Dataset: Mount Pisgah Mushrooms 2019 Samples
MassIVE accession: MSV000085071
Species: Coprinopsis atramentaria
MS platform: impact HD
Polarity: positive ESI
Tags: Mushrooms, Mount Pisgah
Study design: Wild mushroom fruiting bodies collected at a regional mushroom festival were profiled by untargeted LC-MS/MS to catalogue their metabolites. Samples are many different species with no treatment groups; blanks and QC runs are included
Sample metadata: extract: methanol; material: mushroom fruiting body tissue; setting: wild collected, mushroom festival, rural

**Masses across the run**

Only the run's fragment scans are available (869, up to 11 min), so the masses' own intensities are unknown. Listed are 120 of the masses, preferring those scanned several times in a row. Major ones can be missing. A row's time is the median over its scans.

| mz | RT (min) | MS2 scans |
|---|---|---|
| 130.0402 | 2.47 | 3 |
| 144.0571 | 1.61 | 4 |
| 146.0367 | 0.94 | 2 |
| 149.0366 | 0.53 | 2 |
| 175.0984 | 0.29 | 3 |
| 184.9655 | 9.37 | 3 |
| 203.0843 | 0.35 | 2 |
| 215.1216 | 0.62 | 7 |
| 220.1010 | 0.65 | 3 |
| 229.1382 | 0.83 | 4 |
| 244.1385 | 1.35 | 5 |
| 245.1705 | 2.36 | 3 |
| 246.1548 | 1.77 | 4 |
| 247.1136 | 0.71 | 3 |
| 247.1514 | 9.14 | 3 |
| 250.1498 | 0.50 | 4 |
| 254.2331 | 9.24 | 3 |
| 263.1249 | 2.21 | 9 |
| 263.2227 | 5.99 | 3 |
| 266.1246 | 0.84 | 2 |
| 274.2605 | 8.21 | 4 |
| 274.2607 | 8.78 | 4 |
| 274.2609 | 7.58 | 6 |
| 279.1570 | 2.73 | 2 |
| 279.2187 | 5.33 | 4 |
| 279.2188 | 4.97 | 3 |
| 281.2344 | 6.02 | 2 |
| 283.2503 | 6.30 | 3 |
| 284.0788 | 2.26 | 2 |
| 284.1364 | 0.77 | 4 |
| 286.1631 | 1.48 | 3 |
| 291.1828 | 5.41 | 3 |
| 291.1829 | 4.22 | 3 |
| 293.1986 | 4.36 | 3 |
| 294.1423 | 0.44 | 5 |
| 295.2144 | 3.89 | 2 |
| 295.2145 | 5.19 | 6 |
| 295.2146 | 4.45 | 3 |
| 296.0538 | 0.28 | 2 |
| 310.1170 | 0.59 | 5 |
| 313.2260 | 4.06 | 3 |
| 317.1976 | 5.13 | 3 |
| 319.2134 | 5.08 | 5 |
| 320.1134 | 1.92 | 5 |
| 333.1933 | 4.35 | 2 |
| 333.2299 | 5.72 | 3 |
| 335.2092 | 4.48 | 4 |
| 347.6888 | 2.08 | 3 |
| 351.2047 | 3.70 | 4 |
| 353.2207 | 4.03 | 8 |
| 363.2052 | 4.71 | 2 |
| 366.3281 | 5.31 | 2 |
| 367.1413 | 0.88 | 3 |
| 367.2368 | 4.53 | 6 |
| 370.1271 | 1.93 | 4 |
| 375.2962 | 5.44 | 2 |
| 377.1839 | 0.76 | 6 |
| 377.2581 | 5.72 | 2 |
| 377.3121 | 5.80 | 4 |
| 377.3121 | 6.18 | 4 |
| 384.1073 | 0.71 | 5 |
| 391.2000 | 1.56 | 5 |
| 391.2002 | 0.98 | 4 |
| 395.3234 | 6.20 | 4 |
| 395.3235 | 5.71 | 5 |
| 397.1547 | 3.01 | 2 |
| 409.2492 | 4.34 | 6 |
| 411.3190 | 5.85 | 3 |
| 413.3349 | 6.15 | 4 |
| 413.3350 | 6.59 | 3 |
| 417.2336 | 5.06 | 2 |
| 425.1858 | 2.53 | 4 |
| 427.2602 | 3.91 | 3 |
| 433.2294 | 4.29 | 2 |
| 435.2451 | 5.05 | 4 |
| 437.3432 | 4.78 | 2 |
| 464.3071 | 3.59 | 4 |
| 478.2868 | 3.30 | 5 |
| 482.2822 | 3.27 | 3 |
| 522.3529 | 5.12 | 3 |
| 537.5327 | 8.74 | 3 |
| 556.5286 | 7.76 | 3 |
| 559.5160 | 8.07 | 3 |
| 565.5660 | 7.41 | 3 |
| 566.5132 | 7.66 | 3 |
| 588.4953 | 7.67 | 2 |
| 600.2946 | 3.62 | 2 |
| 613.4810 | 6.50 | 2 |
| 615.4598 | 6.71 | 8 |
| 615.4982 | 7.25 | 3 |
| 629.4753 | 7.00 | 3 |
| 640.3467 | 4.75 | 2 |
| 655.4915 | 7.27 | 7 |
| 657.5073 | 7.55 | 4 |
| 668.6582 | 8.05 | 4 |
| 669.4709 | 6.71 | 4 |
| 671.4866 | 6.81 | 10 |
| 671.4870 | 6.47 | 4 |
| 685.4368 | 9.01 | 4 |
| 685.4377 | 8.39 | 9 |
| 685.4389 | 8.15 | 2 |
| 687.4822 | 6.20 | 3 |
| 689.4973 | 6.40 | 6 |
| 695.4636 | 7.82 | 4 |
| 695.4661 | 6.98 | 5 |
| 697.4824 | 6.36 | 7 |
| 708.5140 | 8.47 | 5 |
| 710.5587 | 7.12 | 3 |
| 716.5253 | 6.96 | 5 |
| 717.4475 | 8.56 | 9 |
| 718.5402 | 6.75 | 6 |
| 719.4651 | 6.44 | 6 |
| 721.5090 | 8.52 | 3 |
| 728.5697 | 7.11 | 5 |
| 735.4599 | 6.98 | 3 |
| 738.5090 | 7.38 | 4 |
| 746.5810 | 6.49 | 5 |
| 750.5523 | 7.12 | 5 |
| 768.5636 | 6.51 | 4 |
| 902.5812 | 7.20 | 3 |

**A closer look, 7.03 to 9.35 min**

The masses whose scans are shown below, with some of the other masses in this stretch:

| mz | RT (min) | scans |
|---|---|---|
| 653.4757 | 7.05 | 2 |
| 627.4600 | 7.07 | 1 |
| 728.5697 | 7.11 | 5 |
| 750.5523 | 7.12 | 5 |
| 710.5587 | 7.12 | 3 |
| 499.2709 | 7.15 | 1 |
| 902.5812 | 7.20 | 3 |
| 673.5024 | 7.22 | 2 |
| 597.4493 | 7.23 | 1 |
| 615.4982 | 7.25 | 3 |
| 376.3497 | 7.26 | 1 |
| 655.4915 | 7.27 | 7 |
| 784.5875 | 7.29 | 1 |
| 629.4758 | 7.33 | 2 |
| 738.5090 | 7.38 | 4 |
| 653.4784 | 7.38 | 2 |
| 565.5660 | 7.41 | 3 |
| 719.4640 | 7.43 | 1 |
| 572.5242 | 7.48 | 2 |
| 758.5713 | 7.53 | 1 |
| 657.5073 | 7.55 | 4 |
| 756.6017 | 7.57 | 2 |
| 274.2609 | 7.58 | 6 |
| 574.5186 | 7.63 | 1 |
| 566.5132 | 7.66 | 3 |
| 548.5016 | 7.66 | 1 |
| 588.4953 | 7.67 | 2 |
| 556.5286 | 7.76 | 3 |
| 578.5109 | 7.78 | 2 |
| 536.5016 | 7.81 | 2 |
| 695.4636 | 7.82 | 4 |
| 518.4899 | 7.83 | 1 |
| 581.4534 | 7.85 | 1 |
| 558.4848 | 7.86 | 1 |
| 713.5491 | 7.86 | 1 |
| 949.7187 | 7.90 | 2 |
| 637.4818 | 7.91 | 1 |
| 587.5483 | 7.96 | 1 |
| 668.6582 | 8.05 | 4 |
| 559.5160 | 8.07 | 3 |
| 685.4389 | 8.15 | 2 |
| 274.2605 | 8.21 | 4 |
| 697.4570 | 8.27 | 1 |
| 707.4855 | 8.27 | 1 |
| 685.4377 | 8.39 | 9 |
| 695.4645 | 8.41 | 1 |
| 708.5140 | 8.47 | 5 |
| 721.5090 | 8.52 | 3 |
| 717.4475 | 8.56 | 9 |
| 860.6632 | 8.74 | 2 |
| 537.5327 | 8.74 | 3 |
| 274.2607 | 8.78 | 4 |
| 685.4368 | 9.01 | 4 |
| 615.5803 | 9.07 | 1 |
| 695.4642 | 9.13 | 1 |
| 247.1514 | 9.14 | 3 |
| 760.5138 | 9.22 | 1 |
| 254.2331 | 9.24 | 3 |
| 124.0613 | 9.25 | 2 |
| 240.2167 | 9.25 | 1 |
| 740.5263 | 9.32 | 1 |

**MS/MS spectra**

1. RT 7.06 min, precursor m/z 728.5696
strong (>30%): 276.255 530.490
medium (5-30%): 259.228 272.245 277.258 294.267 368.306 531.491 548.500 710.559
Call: Ion formula probably C41H78NO9+. A better scan would help confirm this.

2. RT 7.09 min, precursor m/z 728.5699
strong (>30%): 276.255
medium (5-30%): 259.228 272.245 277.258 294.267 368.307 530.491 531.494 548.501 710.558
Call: Ion formula probably C41H78NO9+. A better scan would help confirm this.

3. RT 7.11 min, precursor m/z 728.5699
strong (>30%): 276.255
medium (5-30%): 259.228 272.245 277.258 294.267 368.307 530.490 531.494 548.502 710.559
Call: Ion formula probably C41H78NO9+. A better scan would help confirm this.

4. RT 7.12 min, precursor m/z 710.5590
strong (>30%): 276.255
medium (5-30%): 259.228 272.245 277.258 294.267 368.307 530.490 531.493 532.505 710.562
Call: Ion formula probably C41H76NO8+. A better scan would help confirm this.

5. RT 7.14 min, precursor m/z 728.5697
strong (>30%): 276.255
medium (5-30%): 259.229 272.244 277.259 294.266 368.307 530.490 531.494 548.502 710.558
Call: Ion formula probably C41H78NO9+. A better scan would help confirm this.

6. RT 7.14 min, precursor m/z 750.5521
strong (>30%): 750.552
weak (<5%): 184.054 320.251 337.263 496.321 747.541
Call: Ion formula probably C41H77NNaO9+. A better scan would help confirm this.

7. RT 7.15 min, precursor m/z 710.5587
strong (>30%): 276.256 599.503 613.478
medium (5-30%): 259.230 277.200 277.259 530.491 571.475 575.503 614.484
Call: Ion formula probably C41H76NO8+. A better scan would help confirm this.

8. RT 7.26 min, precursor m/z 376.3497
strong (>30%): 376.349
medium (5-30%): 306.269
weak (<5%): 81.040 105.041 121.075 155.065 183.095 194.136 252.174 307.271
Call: Unassigned.

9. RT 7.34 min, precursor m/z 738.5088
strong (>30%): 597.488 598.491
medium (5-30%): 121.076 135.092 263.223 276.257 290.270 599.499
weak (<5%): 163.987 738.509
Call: phosphatidylethanolamine; PE 36:5; C41H72NO8P; [M+H]+.
Assigned peaks:
738.509 precursor
597.488 C39H65O4+
290.270 C16H36NO3+

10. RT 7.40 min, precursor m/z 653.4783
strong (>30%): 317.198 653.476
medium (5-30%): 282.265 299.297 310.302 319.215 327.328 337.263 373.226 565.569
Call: Not annotated.

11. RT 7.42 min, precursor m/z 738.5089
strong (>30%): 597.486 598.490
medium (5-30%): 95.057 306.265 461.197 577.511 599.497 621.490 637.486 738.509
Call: Ion formula probably C41H73NO8P+.

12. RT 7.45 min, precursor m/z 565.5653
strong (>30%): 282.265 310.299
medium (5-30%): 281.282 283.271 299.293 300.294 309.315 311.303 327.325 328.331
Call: Formula candidates: C36H73N2O2+ 0.12.

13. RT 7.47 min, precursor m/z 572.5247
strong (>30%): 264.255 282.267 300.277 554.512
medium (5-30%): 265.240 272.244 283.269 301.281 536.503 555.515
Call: Losses from the precursor: H2O to 554.512, 2 H2O to 536.503.

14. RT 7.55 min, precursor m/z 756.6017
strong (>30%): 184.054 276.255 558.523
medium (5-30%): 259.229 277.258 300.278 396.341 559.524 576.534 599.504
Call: Ion formula probably C43H82NO9+. A better scan would help confirm this.

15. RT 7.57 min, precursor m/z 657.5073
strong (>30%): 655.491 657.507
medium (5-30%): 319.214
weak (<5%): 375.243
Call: Ion formula probably C39H70NaO6+. The call may need more than this one scan.

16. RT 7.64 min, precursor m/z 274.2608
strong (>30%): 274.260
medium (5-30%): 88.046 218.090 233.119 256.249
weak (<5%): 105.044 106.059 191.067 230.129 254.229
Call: Losses from the precursor: H2O to 256.249.

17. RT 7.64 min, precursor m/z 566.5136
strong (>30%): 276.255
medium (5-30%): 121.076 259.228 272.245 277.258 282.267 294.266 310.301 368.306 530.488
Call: Fragments with one fitting formula: 121.076 C7H9N2+.

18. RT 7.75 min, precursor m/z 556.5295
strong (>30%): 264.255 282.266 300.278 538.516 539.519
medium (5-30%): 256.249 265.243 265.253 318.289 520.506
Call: Losses from the precursor: H2O to 538.516, 2 H2O to 520.506.

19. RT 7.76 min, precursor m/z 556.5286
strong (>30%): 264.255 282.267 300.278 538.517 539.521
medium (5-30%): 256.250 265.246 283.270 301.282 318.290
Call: Losses from the precursor: H2O to 538.517.

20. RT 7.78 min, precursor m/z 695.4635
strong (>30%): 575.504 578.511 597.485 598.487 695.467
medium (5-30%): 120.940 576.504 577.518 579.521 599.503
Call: C37H69NaO8P+; most likely C37H69O8P as [M+Na]+. No structure assigned.

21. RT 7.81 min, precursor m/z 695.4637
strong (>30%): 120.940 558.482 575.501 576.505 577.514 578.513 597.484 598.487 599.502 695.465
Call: C37H69NaO8P+; most likely C37H69O8P as [M+Na]+. No structure assigned.

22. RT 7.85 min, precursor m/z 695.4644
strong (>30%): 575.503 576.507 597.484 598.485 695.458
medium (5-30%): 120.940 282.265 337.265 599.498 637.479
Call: Likely the lipid PA 34:2 (C37H69O8P, [M+Na]+). (p = 0.85).
Assigned peaks:
695.458 precursor
599.498 C37H68NaO4+
597.484 C37H66NaO4+
575.503 C35H68NaO4+

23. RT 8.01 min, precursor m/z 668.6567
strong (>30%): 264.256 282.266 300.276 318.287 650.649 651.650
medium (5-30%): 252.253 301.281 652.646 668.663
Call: Ion formula probably C42H86NO4+. Some main peaks are unassigned, so the spectrum may be mixed.

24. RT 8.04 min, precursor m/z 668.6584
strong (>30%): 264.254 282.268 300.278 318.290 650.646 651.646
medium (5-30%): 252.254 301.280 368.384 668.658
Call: C42H86NO4+; most likely C42H85NO4 as [M+H]+. No structure assigned.

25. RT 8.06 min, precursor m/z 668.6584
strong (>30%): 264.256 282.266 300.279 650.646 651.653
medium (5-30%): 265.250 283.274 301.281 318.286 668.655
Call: C42H86NO4+; most likely C42H85NO4 as [M+H]+. No structure assigned.

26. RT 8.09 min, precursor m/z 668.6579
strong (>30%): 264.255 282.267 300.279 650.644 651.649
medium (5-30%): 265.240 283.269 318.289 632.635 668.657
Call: C42H86NO4+; most likely C42H85NO4 as [M+H]+. No structure assigned.

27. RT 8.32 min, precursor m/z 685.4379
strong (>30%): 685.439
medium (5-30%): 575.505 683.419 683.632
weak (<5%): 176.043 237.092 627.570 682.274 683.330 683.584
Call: Ion formula probably C42H63NaO4P+. This ion alone may not settle the call.

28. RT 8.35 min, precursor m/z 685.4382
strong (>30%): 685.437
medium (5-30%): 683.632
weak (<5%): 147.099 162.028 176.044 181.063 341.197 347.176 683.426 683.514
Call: Ion formula probably C42H63NaO4P+. This ion alone may not settle the call.

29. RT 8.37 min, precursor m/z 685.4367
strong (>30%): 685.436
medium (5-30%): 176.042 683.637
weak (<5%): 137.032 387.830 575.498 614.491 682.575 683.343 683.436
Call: Ion formula probably C42H63NaO4P+. This ion alone may not settle the call.

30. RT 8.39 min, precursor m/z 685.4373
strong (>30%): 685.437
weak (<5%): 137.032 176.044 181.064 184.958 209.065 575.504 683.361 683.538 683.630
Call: Ion formula probably C42H63NaO4P+. This ion alone may not settle the call.

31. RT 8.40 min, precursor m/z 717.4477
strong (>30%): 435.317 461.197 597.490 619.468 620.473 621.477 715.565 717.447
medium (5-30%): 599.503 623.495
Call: Likely the lipid PA 36:5 (C39H67O8P, [M+Na]+).

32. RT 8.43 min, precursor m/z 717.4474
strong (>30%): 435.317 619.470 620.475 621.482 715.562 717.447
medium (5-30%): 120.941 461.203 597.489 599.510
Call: Likely the lipid PA 36:5 (C39H67O8P, [M+Na]+).

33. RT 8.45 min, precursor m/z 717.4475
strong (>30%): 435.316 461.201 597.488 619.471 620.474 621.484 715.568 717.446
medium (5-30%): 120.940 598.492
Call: Likely the lipid PA 36:5 (C39H67O8P, [M+Na]+).

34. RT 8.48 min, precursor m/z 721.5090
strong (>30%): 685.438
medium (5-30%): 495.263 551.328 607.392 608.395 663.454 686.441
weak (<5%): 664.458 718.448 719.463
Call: Ion formula probably C44H70N2O4P+. This ion alone may not settle the call. Some main peaks are unassigned, so the spectrum may be mixed.

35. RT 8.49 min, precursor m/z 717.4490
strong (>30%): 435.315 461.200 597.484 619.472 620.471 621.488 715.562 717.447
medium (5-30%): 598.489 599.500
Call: Likely the lipid PA 36:5 (C39H67O8P, [M+Na]+).

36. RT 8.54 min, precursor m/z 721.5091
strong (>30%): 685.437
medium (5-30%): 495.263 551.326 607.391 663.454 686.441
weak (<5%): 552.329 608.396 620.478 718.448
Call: Ion formula probably C44H70N2O4P+. This ion alone may not settle the call. Some main peaks are unassigned, so the spectrum may be mixed.

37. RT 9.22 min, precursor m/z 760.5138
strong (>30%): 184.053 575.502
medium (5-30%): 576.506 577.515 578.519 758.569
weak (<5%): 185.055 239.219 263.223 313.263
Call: phosphatidylserine; PS 34:2; C40H74NO10P; [M+H]+.
Assigned peaks:
575.502 C37H67O4+

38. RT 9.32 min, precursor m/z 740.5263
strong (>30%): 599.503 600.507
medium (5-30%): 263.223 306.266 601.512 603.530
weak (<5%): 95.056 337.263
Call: [M+H]+ of PE 36:4, C41H74NO8P (rule-based lipid annotation).
Assigned peaks:
599.503 C39H67O4+

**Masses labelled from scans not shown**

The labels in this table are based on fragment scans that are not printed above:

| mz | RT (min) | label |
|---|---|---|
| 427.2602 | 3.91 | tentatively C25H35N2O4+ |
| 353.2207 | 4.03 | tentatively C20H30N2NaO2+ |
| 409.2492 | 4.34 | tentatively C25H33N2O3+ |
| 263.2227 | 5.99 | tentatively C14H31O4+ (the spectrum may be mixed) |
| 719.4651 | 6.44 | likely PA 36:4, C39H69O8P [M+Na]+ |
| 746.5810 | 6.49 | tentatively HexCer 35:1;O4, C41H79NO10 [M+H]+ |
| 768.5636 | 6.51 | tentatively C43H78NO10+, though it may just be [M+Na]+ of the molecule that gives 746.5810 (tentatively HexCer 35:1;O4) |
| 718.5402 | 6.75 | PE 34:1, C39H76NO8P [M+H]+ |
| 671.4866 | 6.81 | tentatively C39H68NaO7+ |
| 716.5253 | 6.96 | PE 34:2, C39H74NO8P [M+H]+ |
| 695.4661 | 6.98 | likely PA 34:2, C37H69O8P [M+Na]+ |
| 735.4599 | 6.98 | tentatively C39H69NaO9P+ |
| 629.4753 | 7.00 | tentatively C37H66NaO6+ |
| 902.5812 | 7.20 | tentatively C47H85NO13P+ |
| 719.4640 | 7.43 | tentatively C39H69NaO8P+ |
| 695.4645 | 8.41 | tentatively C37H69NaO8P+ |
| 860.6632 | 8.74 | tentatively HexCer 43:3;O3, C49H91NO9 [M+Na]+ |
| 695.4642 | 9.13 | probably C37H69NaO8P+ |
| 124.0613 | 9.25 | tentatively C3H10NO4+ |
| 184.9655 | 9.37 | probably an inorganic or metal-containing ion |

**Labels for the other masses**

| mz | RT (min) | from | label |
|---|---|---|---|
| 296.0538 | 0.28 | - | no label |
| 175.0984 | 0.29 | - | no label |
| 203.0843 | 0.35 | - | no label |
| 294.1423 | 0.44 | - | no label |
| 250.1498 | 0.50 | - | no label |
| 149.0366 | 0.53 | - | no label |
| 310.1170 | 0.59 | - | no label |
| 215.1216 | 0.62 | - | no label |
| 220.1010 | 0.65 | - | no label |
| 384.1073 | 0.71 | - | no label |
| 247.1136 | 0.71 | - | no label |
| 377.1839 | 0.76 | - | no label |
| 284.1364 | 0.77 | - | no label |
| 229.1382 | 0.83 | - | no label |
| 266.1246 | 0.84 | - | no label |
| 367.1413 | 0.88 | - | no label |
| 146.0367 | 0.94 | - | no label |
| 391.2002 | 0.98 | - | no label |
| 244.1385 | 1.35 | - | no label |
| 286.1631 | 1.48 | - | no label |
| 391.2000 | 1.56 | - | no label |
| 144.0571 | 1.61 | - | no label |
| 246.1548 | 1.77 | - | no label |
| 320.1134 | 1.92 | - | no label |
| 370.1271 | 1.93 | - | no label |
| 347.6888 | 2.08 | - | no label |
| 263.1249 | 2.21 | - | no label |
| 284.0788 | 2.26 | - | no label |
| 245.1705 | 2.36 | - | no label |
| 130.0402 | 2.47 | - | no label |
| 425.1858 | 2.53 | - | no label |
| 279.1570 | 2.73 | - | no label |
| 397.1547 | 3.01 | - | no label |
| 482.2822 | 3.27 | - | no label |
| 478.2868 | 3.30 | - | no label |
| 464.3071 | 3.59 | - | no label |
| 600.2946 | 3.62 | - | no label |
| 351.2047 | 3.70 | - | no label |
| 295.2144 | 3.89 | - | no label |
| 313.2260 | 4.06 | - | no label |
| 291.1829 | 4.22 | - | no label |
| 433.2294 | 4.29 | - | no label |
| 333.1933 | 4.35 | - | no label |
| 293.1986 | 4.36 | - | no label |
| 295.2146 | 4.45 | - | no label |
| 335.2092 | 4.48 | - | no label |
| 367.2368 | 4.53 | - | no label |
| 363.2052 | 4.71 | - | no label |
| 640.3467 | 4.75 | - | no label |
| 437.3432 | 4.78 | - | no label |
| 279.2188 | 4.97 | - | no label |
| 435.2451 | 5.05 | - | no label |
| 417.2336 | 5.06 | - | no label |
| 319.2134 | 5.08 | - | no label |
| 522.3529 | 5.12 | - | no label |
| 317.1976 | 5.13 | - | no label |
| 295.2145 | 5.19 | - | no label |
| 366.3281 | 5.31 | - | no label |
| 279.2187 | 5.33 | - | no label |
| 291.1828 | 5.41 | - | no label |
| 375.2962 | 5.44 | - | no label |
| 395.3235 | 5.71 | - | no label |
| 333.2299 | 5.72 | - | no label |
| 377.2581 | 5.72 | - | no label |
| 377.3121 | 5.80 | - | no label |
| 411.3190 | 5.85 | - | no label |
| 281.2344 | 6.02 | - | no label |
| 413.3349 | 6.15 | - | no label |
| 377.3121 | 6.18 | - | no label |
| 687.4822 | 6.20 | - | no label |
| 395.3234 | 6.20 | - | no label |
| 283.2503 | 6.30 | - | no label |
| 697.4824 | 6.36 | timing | probably [M+H]+ of the molecule that gives 719.4651 (likely PA 36:4) |
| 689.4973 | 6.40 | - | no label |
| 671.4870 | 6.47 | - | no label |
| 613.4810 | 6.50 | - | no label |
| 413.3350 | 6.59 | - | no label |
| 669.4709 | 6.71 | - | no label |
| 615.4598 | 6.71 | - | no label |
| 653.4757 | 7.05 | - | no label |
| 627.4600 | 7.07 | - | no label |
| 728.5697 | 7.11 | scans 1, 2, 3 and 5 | tentatively C41H78NO9+ |
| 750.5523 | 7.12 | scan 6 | tentatively C41H77NNaO9+ |
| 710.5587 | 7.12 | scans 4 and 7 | tentatively C41H76NO8+ |
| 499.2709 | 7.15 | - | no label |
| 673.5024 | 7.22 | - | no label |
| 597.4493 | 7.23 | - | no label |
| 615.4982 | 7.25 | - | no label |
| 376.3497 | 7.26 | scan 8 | no label |
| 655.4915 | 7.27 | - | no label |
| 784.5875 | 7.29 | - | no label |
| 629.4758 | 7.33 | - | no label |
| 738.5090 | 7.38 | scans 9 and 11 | PE 36:5, C41H72NO8P [M+H]+ |
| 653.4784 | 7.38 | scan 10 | no label |
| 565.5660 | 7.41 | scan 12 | no label |
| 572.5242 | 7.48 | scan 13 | no label |
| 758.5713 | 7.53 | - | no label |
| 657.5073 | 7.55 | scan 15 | tentatively C39H70NaO6+ |
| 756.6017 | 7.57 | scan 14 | tentatively C43H82NO9+ |
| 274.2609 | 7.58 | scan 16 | no label |
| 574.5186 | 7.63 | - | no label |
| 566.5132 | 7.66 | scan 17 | no label |
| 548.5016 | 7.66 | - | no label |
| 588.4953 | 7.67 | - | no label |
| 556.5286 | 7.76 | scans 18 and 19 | no label |
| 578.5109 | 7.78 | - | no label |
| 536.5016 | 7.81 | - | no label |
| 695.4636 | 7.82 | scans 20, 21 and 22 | likely PA 34:2, C37H69O8P [M+Na]+ |
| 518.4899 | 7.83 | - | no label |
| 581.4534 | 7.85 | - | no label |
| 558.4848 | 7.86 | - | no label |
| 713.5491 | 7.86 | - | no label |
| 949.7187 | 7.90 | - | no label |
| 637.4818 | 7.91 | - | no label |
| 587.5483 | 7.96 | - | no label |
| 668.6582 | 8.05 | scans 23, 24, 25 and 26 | probably C42H85NO4 [M+H]+ |
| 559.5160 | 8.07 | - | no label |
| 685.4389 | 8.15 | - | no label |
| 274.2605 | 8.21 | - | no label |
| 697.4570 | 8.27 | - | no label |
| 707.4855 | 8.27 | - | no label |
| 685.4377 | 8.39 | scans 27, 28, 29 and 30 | tentatively C42H63NaO4P+ |
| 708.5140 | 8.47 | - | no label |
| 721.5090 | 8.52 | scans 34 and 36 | tentatively C44H70N2O4P+ (the spectrum may be mixed) |
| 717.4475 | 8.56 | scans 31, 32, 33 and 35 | likely PA 36:5, C39H67O8P [M+Na]+ |
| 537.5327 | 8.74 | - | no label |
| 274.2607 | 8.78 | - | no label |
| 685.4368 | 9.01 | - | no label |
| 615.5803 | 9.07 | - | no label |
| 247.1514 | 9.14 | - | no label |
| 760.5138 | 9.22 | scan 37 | PS 34:2, C40H74NO10P [M+H]+ |
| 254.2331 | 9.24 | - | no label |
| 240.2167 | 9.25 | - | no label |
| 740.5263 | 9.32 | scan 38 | PE 36:4, C41H74NO8P [M+H]+ |

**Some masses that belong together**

- At 6.44 min, 2 masses probably come from one molecule, likely PA 36:4 (C39H69O8P): 719.4651 [M+Na]+ and 697.4824 [M+H]+.